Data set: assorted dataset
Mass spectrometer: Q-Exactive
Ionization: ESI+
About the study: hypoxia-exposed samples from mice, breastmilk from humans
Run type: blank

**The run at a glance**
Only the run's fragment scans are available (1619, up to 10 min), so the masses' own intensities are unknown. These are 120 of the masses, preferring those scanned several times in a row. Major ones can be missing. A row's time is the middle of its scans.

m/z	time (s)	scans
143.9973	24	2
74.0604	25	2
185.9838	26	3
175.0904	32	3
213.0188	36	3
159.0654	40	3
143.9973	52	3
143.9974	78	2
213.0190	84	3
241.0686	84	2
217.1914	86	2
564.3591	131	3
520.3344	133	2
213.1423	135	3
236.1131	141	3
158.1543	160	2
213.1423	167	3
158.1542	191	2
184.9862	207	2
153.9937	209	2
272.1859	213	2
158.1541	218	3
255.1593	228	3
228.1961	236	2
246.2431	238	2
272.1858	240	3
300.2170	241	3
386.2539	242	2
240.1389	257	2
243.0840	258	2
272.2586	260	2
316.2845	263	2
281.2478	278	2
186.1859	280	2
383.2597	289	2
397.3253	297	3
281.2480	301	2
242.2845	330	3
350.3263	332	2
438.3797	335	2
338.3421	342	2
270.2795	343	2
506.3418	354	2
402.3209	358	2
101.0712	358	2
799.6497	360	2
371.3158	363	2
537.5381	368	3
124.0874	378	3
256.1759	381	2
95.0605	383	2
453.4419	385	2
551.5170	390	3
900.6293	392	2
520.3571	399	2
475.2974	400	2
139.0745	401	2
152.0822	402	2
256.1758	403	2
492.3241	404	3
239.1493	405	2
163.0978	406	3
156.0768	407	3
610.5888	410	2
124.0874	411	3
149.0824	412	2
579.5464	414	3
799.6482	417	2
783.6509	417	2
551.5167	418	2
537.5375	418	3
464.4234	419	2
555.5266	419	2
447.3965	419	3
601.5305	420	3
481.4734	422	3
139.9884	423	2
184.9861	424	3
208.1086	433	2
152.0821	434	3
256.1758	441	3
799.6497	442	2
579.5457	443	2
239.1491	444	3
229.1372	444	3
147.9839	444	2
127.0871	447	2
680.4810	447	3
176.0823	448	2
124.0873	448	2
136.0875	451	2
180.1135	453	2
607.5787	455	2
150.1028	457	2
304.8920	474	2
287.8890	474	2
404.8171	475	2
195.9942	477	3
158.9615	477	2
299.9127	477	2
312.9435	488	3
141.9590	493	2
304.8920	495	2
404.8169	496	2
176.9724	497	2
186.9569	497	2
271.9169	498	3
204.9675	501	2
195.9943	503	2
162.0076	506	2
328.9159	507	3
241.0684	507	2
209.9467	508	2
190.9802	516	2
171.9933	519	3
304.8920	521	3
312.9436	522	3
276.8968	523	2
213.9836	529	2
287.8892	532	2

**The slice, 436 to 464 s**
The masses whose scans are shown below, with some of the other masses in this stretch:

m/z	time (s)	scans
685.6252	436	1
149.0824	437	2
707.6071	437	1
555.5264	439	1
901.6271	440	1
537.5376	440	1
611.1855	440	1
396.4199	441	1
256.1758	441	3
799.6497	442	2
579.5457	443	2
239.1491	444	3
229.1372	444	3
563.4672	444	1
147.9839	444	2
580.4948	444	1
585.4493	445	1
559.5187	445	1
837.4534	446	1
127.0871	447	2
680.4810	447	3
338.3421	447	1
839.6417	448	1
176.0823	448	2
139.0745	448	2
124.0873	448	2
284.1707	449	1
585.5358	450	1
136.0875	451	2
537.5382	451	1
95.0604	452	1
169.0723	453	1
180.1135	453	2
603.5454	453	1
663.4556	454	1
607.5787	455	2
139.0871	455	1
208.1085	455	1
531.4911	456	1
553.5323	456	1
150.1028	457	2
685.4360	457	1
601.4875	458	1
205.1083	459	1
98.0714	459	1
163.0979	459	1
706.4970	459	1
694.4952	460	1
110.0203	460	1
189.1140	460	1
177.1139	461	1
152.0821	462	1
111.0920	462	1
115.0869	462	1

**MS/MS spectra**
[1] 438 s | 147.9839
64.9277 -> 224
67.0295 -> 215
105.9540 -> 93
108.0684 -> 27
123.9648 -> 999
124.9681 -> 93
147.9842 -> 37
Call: Reads as inorganic or metal-containing ion.

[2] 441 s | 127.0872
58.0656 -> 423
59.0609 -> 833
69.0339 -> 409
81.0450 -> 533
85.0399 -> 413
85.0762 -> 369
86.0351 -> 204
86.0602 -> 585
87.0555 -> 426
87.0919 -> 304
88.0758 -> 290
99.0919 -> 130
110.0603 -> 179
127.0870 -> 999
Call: Composition C6H11N2O+; not identified further.
Assigned peaks:
58.0656 = C3H8N+ (C3H3NO lost)
59.0609 = C2H7N2+ (C4H4O lost)
69.0339 = C4H5O+ (C2H6N2 lost)
81.0450 = C4H5N2+ (C2H6O lost)
85.0399 = C3H5N2O+ (C3H6 lost)
85.0762 = C4H9N2+ (C2H2O lost)
86.0602 = C4H8NO+ (C2H3N lost)
87.0555 = C3H7N2O+ (C3H4 lost)
88.0758 = C4H10NO+ (C2HN lost)
99.0919 = C5H11N2+ (CO lost)
110.0603 = C6H8NO+ (NH3 lost)
127.0870 = precursor

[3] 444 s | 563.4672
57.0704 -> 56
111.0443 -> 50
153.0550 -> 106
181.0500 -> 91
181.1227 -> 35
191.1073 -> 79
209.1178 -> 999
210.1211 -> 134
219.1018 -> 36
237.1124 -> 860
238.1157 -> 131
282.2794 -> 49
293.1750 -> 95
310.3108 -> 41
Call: Composition C35H63O5+; not identified further. Another ion of the same compound would help confirm this.
Assigned peaks:
57.0704 = C4H9+
111.0443 = C6H7O2+
153.0550 = C8H9O3+
181.0500 = C9H9O4+
191.1073 = C12H15O2+
209.1178 = C12H17O3+
237.1124 = C13H17O4+
293.1750 = C17H25O4+

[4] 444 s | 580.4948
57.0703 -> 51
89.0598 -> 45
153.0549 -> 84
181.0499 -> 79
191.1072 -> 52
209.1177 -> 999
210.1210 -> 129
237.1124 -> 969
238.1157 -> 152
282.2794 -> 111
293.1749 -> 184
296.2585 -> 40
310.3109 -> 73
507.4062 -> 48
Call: Likely formula C35H62O5 ([M+NH4]+, ion C35H66NO5+).
Assigned peaks:
57.0703 = C4H9+
153.0549 = C8H9O3+
181.0499 = C9H9O4+
191.1072 = C12H15O2+
209.1177 = C12H17O3+
237.1124 = C13H17O4+
282.2794 = C18H36NO+
293.1749 = C17H25O4+
310.3109 = C20H40NO+
507.4062 = C31H55O5+ (C4H11N lost)

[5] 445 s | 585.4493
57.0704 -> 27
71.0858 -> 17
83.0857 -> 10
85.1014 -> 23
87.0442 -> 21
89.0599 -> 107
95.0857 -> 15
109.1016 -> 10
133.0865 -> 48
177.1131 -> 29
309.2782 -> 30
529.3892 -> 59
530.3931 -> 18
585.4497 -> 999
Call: Comes out with scan 4, and together they fit one molecule, C35H62O5, as [M+NH4]+ there and [M+Na]+ here. The ion is then C35H62NaO5+.
Assigned peaks:
57.0704 = C4H9+
71.0858 = C5H11+
83.0857 = C6H11+
85.1014 = C6H13+
87.0442 = C4H7O2+
95.0857 = C7H11+
109.1016 = C8H13+
529.3892 = C31H54NaO5+ (C4H8 lost)
585.4497 = precursor

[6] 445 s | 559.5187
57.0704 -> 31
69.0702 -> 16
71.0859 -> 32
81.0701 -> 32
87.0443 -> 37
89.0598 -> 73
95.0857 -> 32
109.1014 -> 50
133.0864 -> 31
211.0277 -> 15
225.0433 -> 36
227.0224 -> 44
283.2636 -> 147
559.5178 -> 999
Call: Tentatively N-[2-(hexadecanoylamino)ethyl]hexadecanamide, CCCCCCCCCCCCCCCC(=O)NCCNC(=O)CCCCCCCCCCCCCCC or a related isomer (C34H68N2O2, [M+Na]+). Likely class: Fatty Acyls. Another ion of the same compound would help confirm this.
Assigned peaks:
57.0704 = C4H9+
69.0702 = C5H9+
71.0859 = C5H11+
81.0701 = C6H9+
87.0443 = C4H7O2+
95.0857 = C7H11+
109.1014 = C8H13+
283.2636 = C18H35O2+
559.5178 = precursor

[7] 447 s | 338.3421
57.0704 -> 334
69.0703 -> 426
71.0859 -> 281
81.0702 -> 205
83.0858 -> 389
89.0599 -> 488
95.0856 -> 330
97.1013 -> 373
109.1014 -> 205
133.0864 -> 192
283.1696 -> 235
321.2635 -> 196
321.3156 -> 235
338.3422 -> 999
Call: Likely formula C22H43NO ([M+H]+, ion C22H44NO+).
Assigned peaks:
57.0704 = C4H9+
69.0703 = C5H9+
71.0859 = C5H11+
81.0702 = C6H9+
83.0858 = C6H11+
95.0856 = C7H11+
97.1013 = C7H13+
109.1014 = C8H13+
321.3156 = C22H41O+ (NH3 lost)
338.3422 = precursor

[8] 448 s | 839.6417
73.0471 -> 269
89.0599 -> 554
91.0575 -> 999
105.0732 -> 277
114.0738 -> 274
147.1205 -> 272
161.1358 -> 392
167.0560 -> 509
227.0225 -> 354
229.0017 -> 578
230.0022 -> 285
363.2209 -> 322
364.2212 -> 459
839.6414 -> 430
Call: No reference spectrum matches. No formula scored well. Fragments with one fitting formula: 89.0599 C4H9O2+. Possible markers: 89.0599 (polyethylene glycol unit).

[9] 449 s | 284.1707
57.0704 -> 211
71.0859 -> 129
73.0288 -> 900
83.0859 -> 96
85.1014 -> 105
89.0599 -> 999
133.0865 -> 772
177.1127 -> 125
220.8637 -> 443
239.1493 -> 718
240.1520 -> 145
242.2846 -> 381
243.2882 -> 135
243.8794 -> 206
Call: Likely formula C11H22O7 ([M+NH4]+, ion C11H26NO7+).
Candidates for C11H22O7 [M+NH4]+, with the chance of each:
O=COCCOCCOCCOCCOCCO (in silico) 18%
other 82%
Assigned peaks:
57.0704 = C4H9+
71.0859 = C5H11+
73.0288 = C3H5O2+
83.0859 = C6H11+
85.1014 = C6H13+ (C5H13NO7 lost)
89.0599 = C4H9O2+ (C7H17NO5 lost)
133.0865 = C6H13O3+ (C5H13NO4 lost)
177.1127 = C8H17O4+ (C3H9NO3 lost)
239.1493 = C10H23O6+ (CH3NO lost)

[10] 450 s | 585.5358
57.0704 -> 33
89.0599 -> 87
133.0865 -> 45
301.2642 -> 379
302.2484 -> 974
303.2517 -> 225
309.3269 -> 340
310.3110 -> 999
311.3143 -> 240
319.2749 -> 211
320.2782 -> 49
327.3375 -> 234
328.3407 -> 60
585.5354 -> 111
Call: Likely formula C38H68N2O2 ([M+H]+, ion C38H69N2O2+).
Assigned peaks:
301.2642 = C20H33N2+
302.2484 = C20H32NO+
309.3269 = C20H41N2+
310.3110 = C20H40NO+
319.2749 = C20H35N2O+
327.3375 = C20H43N2O+
585.5354 = precursor

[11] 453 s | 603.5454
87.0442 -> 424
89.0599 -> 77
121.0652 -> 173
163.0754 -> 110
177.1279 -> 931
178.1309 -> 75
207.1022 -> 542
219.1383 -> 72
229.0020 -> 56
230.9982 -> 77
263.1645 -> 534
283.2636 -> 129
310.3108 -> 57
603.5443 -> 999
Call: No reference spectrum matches. Tentative formulas, best first: C38H71N2O3+, score 0.22. Fragments with one fitting formula: 121.0652 C8H9O+, 89.0599 C4H9O2+, 87.0442 C4H7O2+.

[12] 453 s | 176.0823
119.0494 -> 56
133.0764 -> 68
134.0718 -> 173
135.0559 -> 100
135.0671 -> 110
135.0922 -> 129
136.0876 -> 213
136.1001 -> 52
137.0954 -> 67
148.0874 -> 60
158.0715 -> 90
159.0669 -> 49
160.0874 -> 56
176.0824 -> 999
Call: Composition C9H10N3O+; not identified further.
Assigned peaks:
119.0494 = C8H7O+ (CH3N3 lost)
133.0764 = C8H9N2+ (HNCO lost)
134.0718 = C7H8N3+ (C2H2O lost)
135.0559 = C7H7N2O+ (C2H3N lost)
148.0874 = C8H10N3+ (CO lost)
158.0715 = C9H8N3+ (H2O lost)
176.0824 = precursor

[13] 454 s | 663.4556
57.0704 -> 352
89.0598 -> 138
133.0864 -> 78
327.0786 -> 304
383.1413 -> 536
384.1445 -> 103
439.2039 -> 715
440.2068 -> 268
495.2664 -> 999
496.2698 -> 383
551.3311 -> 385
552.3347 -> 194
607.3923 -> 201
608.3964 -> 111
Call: Formula C42H63O4P, ion [M+H]+. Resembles Tris(2,4-di-tert-butylphenyl)phosphate (CC(C)(C)c1ccc(OP(=O)(Oc2ccc(C(C)(C)C)cc2C(C)(C)C)Oc2ccc(C(C)(C)C)cc2C(C)(C)C)c(C(C)(C)C)c1) but not peak for peak; possibly an isomer.
Assigned peaks:
327.0786 = C18H16O4P+
383.1413 = C22H24O4P+
439.2039 = C26H32O4P+
495.2664 = C30H40O4P+ (C12H24 lost)
551.3311 = C34H48O4P+ (C8H16 lost)
552.3347 = C34H49O4P+•
607.3923 = C38H56O4P+ (C4H8 lost)

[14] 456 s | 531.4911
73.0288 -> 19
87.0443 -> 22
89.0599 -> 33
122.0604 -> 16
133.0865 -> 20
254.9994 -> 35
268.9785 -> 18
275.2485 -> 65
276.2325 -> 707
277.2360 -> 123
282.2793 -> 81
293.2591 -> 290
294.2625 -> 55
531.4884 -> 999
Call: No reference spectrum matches. Tentative formulas, best first: C34H63N2O2+, score 0.46.

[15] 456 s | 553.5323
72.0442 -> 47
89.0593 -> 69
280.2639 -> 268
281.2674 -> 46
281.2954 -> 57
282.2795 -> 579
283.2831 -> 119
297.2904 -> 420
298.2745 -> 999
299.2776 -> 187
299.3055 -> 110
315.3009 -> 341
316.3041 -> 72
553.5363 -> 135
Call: Likely formula C34H68N2O3 ([M+H]+, ion C34H69N2O3+).
Candidates for C34H68N2O3 [M+H]+, with the chance of each:
CCCCCCCCCCCCCCCC(=O)NCCNC(=O)CCCCCCCCCCCCCCCO (in silico) 5%
CCCCCCCCCCCCCCCC(=O)NCCNC(=O)C(O)CCCCCCCCCCCCCC (in silico) 5%
other 90%
Assigned peaks:
72.0442 = C3H6NO+
280.2639 = C18H34NO+
281.2954 = C18H37N2+
282.2795 = C18H36NO+
297.2904 = C18H37N2O+
298.2745 = C18H36NO2+
299.3055 = C18H39N2O+
315.3009 = C18H39N2O2+
553.5363 = precursor

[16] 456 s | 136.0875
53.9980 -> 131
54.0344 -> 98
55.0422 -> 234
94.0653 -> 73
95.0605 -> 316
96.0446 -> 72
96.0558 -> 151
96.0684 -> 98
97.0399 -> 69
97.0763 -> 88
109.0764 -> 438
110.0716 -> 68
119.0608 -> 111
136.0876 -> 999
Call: Composition C7H10N3+; not identified further.
Assigned peaks:
54.0344 = C3H4N+ (C4H6N2 lost)
94.0653 = C6H8N+ (CH2N2 lost)
95.0605 = C5H7N2+ (C2H3N lost)
96.0558 = C4H6N3+ (C3H4 lost)
97.0763 = C5H9N2+ (C2HN lost)
109.0764 = C6H9N2+ (HCN lost)
110.0716 = C5H8N3+ (C2H2 lost)
119.0608 = C7H7N2+ (NH3 lost)
136.0876 = precursor

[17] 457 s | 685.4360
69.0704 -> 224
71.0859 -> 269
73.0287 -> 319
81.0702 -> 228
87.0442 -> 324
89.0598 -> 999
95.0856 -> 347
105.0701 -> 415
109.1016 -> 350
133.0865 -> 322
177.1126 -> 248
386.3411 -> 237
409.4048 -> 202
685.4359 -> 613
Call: Comes out with scan 13, and the two masses fit one molecule, C42H63O4P, as [M+H]+ there and [M+Na]+ here. So this ion is probably C42H63NaO4P+.

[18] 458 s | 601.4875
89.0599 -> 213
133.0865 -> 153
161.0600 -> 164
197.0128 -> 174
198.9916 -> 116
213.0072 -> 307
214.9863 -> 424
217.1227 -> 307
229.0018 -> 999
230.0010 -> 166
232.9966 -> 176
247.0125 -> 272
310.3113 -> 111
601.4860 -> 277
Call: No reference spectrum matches. No formula scored well. Fragments with one fitting formula: 133.0865 C6H13O3+, 89.0599 C4H9O2+. Possible markers: 133.0865 (polyethylene glycol unit), 89.0599 (polyethylene glycol unit).

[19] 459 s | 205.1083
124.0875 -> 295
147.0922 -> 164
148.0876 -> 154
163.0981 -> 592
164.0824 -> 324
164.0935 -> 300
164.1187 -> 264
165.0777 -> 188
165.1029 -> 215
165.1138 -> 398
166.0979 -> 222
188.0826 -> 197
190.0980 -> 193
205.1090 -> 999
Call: Level 4: C10H13N4O+.
Assigned peaks:
124.0875 = C6H10N3+ (C4H3NO lost)
147.0922 = C9H11N2+ (CH2N2O lost)
148.0876 = C8H10N3+ (C2H3NO lost)
163.0981 = C8H11N4+ (C2H2O lost)
164.0824 = C8H10N3O+ (C2H3N lost)
165.0777 = C7H9N4O+ (C3H4 lost)
165.1029 = C9H13N2O+ (CN2 lost)
166.0979 = C8H12N3O+ (C2HN lost)
188.0826 = C10H10N3O+ (NH3 lost)
205.1090 = precursor

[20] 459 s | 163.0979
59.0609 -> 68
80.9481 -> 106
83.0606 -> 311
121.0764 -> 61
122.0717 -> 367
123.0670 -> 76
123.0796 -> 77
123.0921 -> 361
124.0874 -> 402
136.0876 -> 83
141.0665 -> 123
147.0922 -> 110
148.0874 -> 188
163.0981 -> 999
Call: Composition C8H11N4+; not identified further.
Assigned peaks:
59.0609 = C2H7N2+ (C6H4N2 lost)
83.0606 = C4H7N2+ (C4H4N2 lost)
121.0764 = C7H9N2+ (CH2N2 lost)
122.0717 = C6H8N3+ (C2H3N lost)
123.0670 = C5H7N4+ (C3H4 lost)
123.0796 = C6H9N3+•
123.0921 = C7H11N2+ (CN2 lost)
124.0874 = C6H10N3+ (C2HN lost)
136.0876 = C7H10N3+ (HCN lost)
163.0981 = precursor

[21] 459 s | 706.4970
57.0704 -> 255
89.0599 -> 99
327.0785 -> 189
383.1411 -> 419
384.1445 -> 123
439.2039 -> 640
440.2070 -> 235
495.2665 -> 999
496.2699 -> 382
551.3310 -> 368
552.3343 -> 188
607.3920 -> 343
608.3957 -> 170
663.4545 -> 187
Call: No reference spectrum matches. No formula scored well. Fragments with one fitting formula: 89.0599 C4H9O2+, 57.0704 C4H9+.

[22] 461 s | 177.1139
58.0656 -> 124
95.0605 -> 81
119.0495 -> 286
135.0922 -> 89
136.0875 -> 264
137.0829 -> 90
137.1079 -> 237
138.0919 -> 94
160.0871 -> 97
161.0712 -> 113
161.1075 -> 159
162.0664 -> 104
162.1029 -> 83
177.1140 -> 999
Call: Composition C9H13N4+; not identified further.
Assigned peaks:
58.0656 = C3H8N+ (C6H5N3 lost)
95.0605 = C5H7N2+ (C4H6N2 lost)
135.0922 = C8H11N2+ (CH2N2 lost)
136.0875 = C7H10N3+ (C2H3N lost)
137.0829 = C6H9N4+ (C3H4 lost)
137.1079 = C8H13N2+ (CN2 lost)
160.0871 = C9H10N3+ (NH3 lost)
177.1140 = precursor

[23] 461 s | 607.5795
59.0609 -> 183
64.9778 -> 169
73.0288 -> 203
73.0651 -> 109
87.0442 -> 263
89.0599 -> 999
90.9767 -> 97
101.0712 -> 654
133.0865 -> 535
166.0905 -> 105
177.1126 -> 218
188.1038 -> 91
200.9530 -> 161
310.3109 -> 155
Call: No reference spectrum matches. No formula scored well. Fragments with one fitting formula: 133.0865 C6H13O3+, 101.0712 C4H9N2O+, 89.0599 C4H9O2+, 87.0442 C4H7O2+, 73.0651 C4H9O+, 73.0288 C3H5O2+, 59.0609 C2H7N2+. Possible markers: 133.0865 (polyethylene glycol unit), 89.0599 (polyethylene glycol unit).

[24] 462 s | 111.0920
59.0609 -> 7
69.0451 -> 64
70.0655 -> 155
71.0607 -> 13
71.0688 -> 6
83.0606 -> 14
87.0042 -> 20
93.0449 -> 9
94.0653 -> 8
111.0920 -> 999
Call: Composition C6H11N2+; not identified further.
Assigned peaks:
59.0609 = C2H7N2+ (C4H4 lost)
69.0451 = C3H5N2+ (C3H6 lost)
70.0655 = C4H8N+ (C2H3N lost)
71.0607 = C3H7N2+ (C3H4 lost)
83.0606 = C4H7N2+ (C2H4 lost)
94.0653 = C6H8N+ (NH3 lost)
111.0920 = precursor

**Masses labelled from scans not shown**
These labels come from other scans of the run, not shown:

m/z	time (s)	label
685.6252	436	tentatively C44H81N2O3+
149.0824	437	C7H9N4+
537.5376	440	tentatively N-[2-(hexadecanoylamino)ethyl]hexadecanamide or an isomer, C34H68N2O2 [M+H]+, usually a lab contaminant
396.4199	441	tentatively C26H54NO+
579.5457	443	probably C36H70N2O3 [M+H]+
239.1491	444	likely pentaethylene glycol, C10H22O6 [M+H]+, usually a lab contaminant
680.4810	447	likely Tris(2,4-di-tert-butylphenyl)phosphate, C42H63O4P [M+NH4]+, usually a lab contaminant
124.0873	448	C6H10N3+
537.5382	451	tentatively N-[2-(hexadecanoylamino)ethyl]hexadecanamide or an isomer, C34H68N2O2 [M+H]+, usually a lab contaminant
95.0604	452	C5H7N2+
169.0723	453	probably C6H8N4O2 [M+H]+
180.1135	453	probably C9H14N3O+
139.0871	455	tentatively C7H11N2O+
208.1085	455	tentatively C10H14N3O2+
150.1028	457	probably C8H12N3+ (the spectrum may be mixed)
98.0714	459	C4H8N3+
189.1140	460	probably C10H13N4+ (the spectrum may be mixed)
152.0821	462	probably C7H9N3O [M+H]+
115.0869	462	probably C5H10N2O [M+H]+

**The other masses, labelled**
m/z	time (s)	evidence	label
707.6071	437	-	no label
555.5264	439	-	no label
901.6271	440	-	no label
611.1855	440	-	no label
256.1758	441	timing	probably [M+NH4]+ of the molecule that gives 239.1491 (likely pentaethylene glycol), usually a lab contaminant
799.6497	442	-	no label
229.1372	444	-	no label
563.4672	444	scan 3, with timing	probably [M+H]+ of the molecule that gives 580.4948 (C35H62O5)
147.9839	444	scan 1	probably an inorganic or metal-containing ion
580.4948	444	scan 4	probably C35H62O5 [M+NH4]+
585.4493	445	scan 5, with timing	probably [M+Na]+ of the molecule that gives 580.4948 (C35H62O5)
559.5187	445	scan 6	tentatively N-[2-(hexadecanoylamino)ethyl]hexadecanamide or an isomer, C34H68N2O2 [M+Na]+, usually a lab contaminant
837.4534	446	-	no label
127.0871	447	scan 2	C6H11N2O+
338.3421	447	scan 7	probably C22H43NO [M+H]+
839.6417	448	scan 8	no label
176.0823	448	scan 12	C9H10N3O+
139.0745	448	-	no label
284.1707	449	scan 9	probably C11H22O7 [M+NH4]+
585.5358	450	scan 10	probably C38H68N2O2 [M+H]+
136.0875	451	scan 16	C7H10N3+
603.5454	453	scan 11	no label
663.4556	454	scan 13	tentatively Tris(2,4-di-tert-butylphenyl)phosphate or an isomer, C42H63O4P [M+H]+, usually a lab contaminant
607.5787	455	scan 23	no label
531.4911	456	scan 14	no label
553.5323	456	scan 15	probably C34H68N2O3 [M+H]+
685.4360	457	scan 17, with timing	probably [M+Na]+ of the molecule that gives 663.4556 (tentatively Tris(2,4-di-tert-butylphenyl)phosphate or an isomer), usually a lab contaminant
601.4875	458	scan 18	no label
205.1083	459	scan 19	C10H13N4O+
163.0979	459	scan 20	C8H11N4+
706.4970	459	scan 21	no label
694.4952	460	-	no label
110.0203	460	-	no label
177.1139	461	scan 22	C9H13N4+
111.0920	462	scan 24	C6H11N2+

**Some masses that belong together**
- At 444 s, 2 masses probably come from one molecule, likely pentaethylene glycol (C10H22O6), usually a lab contaminant: 239.1491 [M+H]+ and 256.1758 [M+NH4]+.
- At 444 s, 3 masses probably come from one molecule, C35H62O5: 580.4948 [M+NH4]+, 563.4672 [M+H]+ and 585.4493 [M+Na]+.
- At 454 s, 2 masses probably come from one molecule, tentatively Tris(2,4-di-tert-butylphenyl)phosphate or an isomer (C42H63O4P), usually a lab contaminant: 663.4556 [M+H]+ and 685.4360 [M+Na]+.